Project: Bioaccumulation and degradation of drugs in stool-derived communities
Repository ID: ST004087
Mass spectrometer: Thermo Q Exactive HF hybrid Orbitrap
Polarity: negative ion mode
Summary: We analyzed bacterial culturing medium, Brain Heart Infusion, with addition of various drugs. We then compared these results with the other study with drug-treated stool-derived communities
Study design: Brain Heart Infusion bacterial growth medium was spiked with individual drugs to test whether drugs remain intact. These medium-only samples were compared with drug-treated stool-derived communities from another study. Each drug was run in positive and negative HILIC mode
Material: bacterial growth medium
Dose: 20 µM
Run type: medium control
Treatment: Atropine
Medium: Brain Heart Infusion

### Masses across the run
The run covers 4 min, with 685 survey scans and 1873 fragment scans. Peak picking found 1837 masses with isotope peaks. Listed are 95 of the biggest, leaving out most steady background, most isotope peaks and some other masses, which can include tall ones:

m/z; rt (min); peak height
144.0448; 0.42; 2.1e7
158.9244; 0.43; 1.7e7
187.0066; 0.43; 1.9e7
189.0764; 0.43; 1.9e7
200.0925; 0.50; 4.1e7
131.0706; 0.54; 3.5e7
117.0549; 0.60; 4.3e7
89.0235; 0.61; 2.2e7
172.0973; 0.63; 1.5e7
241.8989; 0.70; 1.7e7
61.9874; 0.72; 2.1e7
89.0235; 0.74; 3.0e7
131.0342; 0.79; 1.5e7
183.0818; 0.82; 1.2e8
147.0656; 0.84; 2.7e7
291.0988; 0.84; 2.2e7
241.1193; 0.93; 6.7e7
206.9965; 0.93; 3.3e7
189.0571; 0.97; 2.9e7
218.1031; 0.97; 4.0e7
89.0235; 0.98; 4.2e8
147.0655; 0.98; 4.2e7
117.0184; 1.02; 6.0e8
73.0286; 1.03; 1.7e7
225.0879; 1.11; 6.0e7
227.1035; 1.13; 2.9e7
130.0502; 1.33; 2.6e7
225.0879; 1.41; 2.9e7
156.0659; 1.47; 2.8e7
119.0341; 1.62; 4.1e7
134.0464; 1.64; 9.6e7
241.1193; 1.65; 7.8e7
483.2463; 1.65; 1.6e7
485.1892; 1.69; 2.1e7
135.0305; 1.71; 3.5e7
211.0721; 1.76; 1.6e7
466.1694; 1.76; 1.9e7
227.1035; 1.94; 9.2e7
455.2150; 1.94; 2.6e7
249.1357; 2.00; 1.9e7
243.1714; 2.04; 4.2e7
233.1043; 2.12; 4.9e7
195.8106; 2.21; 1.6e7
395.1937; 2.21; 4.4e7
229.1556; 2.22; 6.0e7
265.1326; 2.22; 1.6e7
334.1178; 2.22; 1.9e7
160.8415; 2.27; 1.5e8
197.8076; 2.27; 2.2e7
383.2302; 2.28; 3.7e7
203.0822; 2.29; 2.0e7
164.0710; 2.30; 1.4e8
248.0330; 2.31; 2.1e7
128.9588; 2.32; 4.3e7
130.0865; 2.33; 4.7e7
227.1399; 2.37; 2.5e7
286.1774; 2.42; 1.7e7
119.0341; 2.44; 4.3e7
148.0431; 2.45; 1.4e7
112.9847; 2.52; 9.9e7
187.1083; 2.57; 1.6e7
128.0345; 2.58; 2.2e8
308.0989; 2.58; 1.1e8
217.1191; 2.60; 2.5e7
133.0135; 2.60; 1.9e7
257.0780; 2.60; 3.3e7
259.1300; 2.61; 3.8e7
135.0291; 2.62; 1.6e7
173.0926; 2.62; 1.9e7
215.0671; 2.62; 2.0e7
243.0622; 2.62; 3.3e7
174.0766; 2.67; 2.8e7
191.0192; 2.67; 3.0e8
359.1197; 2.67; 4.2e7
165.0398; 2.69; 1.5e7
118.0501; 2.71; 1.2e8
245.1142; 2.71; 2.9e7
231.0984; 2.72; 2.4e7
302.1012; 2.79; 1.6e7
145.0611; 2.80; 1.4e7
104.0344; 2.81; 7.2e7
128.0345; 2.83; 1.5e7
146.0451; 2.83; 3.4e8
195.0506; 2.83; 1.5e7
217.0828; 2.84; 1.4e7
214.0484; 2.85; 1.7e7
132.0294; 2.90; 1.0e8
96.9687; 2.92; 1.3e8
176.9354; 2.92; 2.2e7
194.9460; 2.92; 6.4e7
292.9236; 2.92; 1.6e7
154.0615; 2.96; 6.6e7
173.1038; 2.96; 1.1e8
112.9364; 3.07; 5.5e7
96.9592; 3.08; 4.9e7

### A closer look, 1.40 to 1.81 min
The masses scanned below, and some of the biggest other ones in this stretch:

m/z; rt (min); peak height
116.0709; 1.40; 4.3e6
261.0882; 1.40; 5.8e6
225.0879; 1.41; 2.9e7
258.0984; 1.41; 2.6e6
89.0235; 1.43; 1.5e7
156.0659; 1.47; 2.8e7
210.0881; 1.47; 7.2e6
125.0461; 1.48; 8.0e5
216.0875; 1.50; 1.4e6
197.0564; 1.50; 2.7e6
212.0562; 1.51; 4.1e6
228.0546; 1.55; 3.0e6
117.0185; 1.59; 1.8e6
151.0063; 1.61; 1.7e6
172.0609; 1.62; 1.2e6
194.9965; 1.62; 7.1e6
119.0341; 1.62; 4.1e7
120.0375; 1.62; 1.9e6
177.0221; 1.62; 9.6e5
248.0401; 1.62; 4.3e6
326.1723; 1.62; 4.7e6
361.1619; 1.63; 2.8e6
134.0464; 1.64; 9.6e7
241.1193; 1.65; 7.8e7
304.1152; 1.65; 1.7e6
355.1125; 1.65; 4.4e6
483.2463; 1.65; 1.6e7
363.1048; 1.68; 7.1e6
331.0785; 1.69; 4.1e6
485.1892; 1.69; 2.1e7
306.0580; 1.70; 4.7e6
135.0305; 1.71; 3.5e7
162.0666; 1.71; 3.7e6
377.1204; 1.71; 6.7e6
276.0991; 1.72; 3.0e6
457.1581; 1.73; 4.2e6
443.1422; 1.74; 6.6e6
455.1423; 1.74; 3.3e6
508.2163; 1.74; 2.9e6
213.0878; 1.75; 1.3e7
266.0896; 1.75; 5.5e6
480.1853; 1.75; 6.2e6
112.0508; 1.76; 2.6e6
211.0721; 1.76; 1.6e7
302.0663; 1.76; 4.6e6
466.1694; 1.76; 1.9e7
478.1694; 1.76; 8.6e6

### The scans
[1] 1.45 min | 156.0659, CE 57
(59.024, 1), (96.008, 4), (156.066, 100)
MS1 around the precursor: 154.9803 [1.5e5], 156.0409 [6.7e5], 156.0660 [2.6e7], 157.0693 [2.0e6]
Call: Likely formula C7H11NO3 ([M-H]-, ion C7H10NO3-).
Annotated peaks:
m/z 156.066 C7H10NO3- precursor
m/z 96.008 C4H2NO2- (loss of C3H8O)

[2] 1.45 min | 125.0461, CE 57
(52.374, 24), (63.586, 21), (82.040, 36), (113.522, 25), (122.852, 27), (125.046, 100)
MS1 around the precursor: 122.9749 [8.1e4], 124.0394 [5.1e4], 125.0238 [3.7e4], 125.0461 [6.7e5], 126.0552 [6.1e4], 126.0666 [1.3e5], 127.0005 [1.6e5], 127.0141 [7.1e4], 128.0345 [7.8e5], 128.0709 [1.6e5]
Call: Ion formula C4H5N4O-; adduct and structure open. A better scan would help confirm this.

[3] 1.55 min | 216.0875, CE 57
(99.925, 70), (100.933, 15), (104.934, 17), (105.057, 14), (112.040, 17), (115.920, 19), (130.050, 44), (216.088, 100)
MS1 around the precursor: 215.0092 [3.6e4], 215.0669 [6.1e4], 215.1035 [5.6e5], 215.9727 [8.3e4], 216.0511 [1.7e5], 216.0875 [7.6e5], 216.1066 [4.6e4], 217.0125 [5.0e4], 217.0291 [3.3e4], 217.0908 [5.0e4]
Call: Ion formula C9H14NO5-; adduct and structure open. A better scan would help confirm this.

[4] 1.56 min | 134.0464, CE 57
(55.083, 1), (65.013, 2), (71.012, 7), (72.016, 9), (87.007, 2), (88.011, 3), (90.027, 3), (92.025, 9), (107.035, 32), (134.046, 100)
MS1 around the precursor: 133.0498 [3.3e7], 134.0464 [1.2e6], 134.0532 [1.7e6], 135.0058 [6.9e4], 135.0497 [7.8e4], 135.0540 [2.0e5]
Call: Ion formula C5H4N5-; adduct and structure open. A better scan would help confirm this. The spectrum may be mixed.
Annotated peaks:
m/z 134.046 C5H4N5- precursor
m/z 107.035 C4H3N4- (loss of HCN)
m/z 92.025 C4H2N3- (loss of CH2N2)
m/z 65.013 C3HN2- (loss of C2H3N3)

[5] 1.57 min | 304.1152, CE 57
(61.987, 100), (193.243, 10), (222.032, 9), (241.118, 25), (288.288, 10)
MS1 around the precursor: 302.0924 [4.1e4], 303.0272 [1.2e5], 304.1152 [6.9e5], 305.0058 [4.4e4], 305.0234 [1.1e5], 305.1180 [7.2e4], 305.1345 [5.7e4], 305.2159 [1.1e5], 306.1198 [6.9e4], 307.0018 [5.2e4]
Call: Tentative composition C11H18N3O7-. A better scan would help confirm this.

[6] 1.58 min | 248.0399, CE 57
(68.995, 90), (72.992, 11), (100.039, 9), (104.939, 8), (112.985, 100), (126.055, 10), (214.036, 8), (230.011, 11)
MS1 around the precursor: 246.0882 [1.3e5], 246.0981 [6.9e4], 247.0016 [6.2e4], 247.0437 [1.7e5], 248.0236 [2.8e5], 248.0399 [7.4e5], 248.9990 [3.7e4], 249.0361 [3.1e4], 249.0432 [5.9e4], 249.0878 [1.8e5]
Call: [M+CF3COO]- of C5H5N5; best candidate, uncertain: Adenine, Nc1nc[nH]c2ncnc1-2. Another ion of the same compound would help confirm this.
Annotated peaks:
m/z 112.985 C2F3O2-
m/z 68.995 CF3-

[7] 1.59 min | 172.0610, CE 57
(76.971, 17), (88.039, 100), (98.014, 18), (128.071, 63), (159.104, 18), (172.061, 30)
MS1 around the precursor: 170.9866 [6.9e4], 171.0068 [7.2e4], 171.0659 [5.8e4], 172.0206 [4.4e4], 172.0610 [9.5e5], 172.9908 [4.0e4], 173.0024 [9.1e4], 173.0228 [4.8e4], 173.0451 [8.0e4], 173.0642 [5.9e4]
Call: Likely formula C7H11NO4 ([M-H]-, ion C7H10NO4-).
Annotated peaks:
m/z 172.061 C7H10NO4- precursor
m/z 128.071 C6H10NO2- (loss of CO2)
m/z 88.039 C3H6NO2- (loss of C4H4O2)

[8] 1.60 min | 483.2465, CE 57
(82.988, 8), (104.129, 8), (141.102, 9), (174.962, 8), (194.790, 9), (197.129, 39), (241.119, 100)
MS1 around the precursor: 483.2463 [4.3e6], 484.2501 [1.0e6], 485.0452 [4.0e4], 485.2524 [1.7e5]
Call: Tentative composition C22H35N4O8-.
Annotated peaks:
m/z 241.119 C11H17N2O4-
m/z 197.129 C10H17N2O2-
m/z 141.102 C7H13N2O-

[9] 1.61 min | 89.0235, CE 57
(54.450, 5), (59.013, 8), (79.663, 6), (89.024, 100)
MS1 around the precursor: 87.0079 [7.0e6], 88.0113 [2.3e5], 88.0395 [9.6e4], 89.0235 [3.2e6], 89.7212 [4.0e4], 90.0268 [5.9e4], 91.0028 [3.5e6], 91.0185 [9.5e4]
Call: Tentative composition C3H5O3-. May be an in-source fragment.

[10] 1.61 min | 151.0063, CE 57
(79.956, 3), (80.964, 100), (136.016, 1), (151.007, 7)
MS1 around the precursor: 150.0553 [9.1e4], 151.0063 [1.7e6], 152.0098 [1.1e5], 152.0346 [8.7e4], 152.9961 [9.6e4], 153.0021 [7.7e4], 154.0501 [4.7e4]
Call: Likely formula C4H8O4S ([M-H]-, ion C4H7O4S-).
Annotated peaks:
m/z 151.007 C4H7O4S- precursor
m/z 80.964 HO3S- (loss of C4H6O)
Structure candidates for C4H8O4S [M-H]-, most likely first:
3-oxobutane-1-sulfonic acid, CC(=O)CCS(=O)(=O)O (8%)
1-hydroxybut-2-ene-1-sulfonic acid, CC=CC(O)S(=O)(=O)O (3%)
1-hydroxy-2-methylprop-2-ene-1-sulfonic acid, C=C(C)C(O)S(=O)(=O)O (3%)
not listed (86%)

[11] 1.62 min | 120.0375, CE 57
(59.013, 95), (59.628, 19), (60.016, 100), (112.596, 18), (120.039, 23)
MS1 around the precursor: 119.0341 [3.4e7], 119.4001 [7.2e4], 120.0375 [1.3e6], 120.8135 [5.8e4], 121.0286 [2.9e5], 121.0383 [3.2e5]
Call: Ion formula C4H7O4-; adduct and structure open. The selected precursor is its M+1 isotope peak.

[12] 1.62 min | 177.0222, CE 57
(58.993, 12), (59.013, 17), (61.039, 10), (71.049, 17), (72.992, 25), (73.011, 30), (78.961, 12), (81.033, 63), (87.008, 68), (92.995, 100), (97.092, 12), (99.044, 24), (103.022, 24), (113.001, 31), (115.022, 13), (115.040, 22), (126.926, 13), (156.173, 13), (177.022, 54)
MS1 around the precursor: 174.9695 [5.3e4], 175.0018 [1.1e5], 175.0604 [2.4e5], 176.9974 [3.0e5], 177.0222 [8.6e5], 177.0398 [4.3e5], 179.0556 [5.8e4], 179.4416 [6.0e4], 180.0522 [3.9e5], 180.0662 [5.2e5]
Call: Tentative composition C6H9O4S-.
Annotated peaks:
m/z 177.022 C6H9O4S- precursor
m/z 115.040 C5H7O3- (loss of CH2OS)
m/z 115.022 C5H7OS- (loss of CH2O3)
m/z 103.022 C4H7OS- (loss of C2H2O3)
m/z 99.044 C5H7O2- (loss of CH2O2S)
m/z 87.008 C3H3O3- (loss of C3H6OS)
m/z 81.033 C5H5O- (loss of CH4O3S)
m/z 73.011 C3H5S-
m/z 72.992 C2HO3-
m/z 71.049 C4H7O-
m/z 59.013 C2H3O2-

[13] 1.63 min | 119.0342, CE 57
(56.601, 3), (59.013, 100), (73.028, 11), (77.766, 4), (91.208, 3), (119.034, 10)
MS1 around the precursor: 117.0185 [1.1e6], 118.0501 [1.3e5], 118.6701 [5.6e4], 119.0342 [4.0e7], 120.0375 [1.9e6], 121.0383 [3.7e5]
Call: Ion formula C4H7O4-; adduct and structure open. A better scan would help confirm this.
Annotated peaks:
m/z 119.034 C4H7O4- precursor
m/z 73.028 C3H5O2- (loss of CH2O2)
m/z 59.013 C2H3O2- (loss of C2H4O2)

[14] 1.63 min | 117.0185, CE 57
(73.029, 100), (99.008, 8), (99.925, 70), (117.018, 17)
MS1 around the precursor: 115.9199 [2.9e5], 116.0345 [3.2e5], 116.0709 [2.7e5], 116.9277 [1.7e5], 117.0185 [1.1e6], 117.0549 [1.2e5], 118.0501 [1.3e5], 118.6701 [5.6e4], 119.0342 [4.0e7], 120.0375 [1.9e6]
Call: [M-H]- of C4H6O4, probably Succinic acid, O=C(O)CCC(=O)O.
Annotated peaks:
m/z 117.018 C4H5O4- precursor
m/z 99.008 C4H3O3- (loss of H2O)
m/z 73.029 C3H5O2- (loss of CO2)
Structure candidates for C4H6O4 [M-H]-, most likely first:
Succinic acid, O=C(O)CCC(=O)O (75%)
not listed (25%)

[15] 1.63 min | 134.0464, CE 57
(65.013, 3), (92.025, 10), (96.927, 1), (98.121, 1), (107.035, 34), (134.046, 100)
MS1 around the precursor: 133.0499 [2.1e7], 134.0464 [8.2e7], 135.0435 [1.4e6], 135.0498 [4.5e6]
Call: Elutes with scan 6, and together they fit one molecule, C5H5N5, as [M+CF3COO]- there and [M-H]- here. [M-H]- of C5H5N5; best candidate, uncertain: Adenine, Nc1nc[nH]c2ncnc1-2. A better scan would help confirm this.
Annotated peaks:
m/z 134.046 C5H4N5- precursor
m/z 107.035 C4H3N4- (loss of HCN)
m/z 92.025 C4H2N3- (loss of CH2N2)
m/z 65.013 C3HN2- (loss of C2H3N3)
Structure candidates for C5H5N5 [M-H]-, most likely first:
Adenine, Nc1nc[nH]c2ncnc1-2 (61%)
not listed (39%)

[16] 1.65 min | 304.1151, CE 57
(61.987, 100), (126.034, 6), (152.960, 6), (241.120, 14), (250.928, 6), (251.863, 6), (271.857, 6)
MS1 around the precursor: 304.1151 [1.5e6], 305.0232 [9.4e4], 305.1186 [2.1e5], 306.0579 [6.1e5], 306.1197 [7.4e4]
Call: Tentative composition C11H18N3O7-. A better scan would help confirm this.

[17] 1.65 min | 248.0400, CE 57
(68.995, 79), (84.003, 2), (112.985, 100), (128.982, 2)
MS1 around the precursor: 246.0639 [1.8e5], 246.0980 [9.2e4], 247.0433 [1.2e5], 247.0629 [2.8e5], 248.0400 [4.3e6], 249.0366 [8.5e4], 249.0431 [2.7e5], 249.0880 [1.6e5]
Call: [M+CF3COO]- of C5H5N5, probably Adenine, Nc1nc[nH]c2ncnc1-2. Another ion of the same compound would help confirm this.
Annotated peaks:
m/z 112.985 C2F3O2-
m/z 68.995 CF3-

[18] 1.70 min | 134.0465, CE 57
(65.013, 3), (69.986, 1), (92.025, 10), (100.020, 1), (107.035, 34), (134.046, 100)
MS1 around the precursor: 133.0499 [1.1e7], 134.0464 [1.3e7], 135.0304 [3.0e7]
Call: Comes out with scan 17, and the two masses fit one molecule, C5H5N5, as [M+CF3COO]- there and [M-H]- here. [M-H]- of C5H5N5; best candidate, uncertain: Adenine, Nc1nc[nH]c2ncnc1-2. A better scan would help confirm this.
Annotated peaks:
m/z 134.046 C5H4N5- precursor
m/z 107.035 C4H3N4- (loss of HCN)
m/z 92.025 C4H2N3- (loss of CH2N2)
m/z 65.013 C3HN2- (loss of C2H3N3)
Structure candidates for C5H5N5 [M-H]-, most likely first:
Adenine, Nc1nc[nH]c2ncnc1-2 (61%)
not listed (39%)

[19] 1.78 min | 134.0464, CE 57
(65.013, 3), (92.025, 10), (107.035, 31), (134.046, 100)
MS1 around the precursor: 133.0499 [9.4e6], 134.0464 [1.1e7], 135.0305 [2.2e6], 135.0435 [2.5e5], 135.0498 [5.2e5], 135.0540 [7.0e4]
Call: Appears at about the same time as scan 17, and the two masses fit one molecule, C5H5N5, as [M+CF3COO]- there and [M-H]- here. [M-H]- of C5H5N5, probably Adenine, Nc1nc[nH]c2ncnc1-2. A better scan would help confirm this.
Annotated peaks:
m/z 134.046 C5H4N5- precursor
m/z 107.035 C4H3N4- (loss of HCN)
m/z 92.025 C4H2N3- (loss of CH2N2)
m/z 65.013 C3HN2- (loss of C2H3N3)
Structure candidates for C5H5N5 [M-H]-, most likely first:
Adenine, Nc1nc[nH]c2ncnc1-2 (88%)
not listed (12%)

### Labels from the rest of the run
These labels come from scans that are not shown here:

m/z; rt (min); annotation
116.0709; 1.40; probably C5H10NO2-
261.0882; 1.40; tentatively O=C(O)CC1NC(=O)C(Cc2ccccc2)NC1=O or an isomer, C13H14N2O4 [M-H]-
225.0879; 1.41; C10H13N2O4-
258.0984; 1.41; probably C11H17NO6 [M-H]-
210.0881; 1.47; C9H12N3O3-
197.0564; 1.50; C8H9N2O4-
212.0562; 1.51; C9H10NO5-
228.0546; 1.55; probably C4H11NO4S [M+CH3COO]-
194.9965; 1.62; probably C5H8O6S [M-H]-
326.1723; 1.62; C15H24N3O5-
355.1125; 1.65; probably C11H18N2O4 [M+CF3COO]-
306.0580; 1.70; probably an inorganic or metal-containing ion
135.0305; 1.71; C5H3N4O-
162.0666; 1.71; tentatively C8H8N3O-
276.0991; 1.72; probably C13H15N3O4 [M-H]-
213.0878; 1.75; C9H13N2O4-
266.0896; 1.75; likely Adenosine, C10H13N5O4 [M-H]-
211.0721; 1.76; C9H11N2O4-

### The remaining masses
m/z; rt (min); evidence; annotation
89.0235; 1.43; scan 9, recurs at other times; tentatively C3H5O3- (perhaps background, or a peak's tail)
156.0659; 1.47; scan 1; probably C7H11NO3 [M-H]-
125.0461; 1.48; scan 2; probably C4H5N4O-
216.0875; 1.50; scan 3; probably C9H14NO5-
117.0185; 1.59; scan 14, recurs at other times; likely Succinic acid, C4H6O4 [M-H]- (perhaps background, or a peak's tail)
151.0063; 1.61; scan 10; probably C4H8O4S [M-H]-
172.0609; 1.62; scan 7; probably C7H11NO4 [M-H]-
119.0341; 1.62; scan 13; probably C4H7O4-
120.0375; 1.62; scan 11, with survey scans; probably an isotope peak of 119.0341
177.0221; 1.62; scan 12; tentatively C6H9O4S-
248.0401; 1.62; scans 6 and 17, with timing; probably [M+CF3COO]- of the molecule that gives 134.0464 (likely Adenine)
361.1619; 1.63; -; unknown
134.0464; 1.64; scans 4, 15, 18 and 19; likely Adenine, C5H5N5 [M-H]-
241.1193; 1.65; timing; probably [M-H]- of the molecule that gives 355.1125 (C11H18N2O4)
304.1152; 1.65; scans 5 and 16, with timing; probably [M+NO3]- of the molecule that gives 355.1125 (C11H18N2O4)
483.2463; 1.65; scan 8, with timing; probably [2M-H]- of the molecule that gives 355.1125 (C11H18N2O4)
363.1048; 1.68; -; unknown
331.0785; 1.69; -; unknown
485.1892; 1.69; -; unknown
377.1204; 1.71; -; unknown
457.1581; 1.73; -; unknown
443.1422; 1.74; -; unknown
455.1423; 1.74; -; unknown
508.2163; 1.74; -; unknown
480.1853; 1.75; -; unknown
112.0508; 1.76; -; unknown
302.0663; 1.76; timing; probably [M+Cl]- of the molecule that gives 266.0896 (likely Adenosine)
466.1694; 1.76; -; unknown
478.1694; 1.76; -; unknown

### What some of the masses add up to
- At 1.64 min, 2 masses probably come from one molecule, likely Adenine (C5H5N5): 134.0464 [M-H]- and 248.0401 [M+CF3COO]-.
- At 1.65 min, 4 masses probably come from one molecule, C11H18N2O4: 355.1125 [M+CF3COO]-, 241.1193 [M-H]-, 304.1152 [M+NO3]- and 483.2463 [2M-H]-.
- At 1.75 min, 2 masses probably come from one molecule, likely Adenosine (C10H13N5O4): 266.0896 [M-H]- and 302.0663 [M+Cl]-.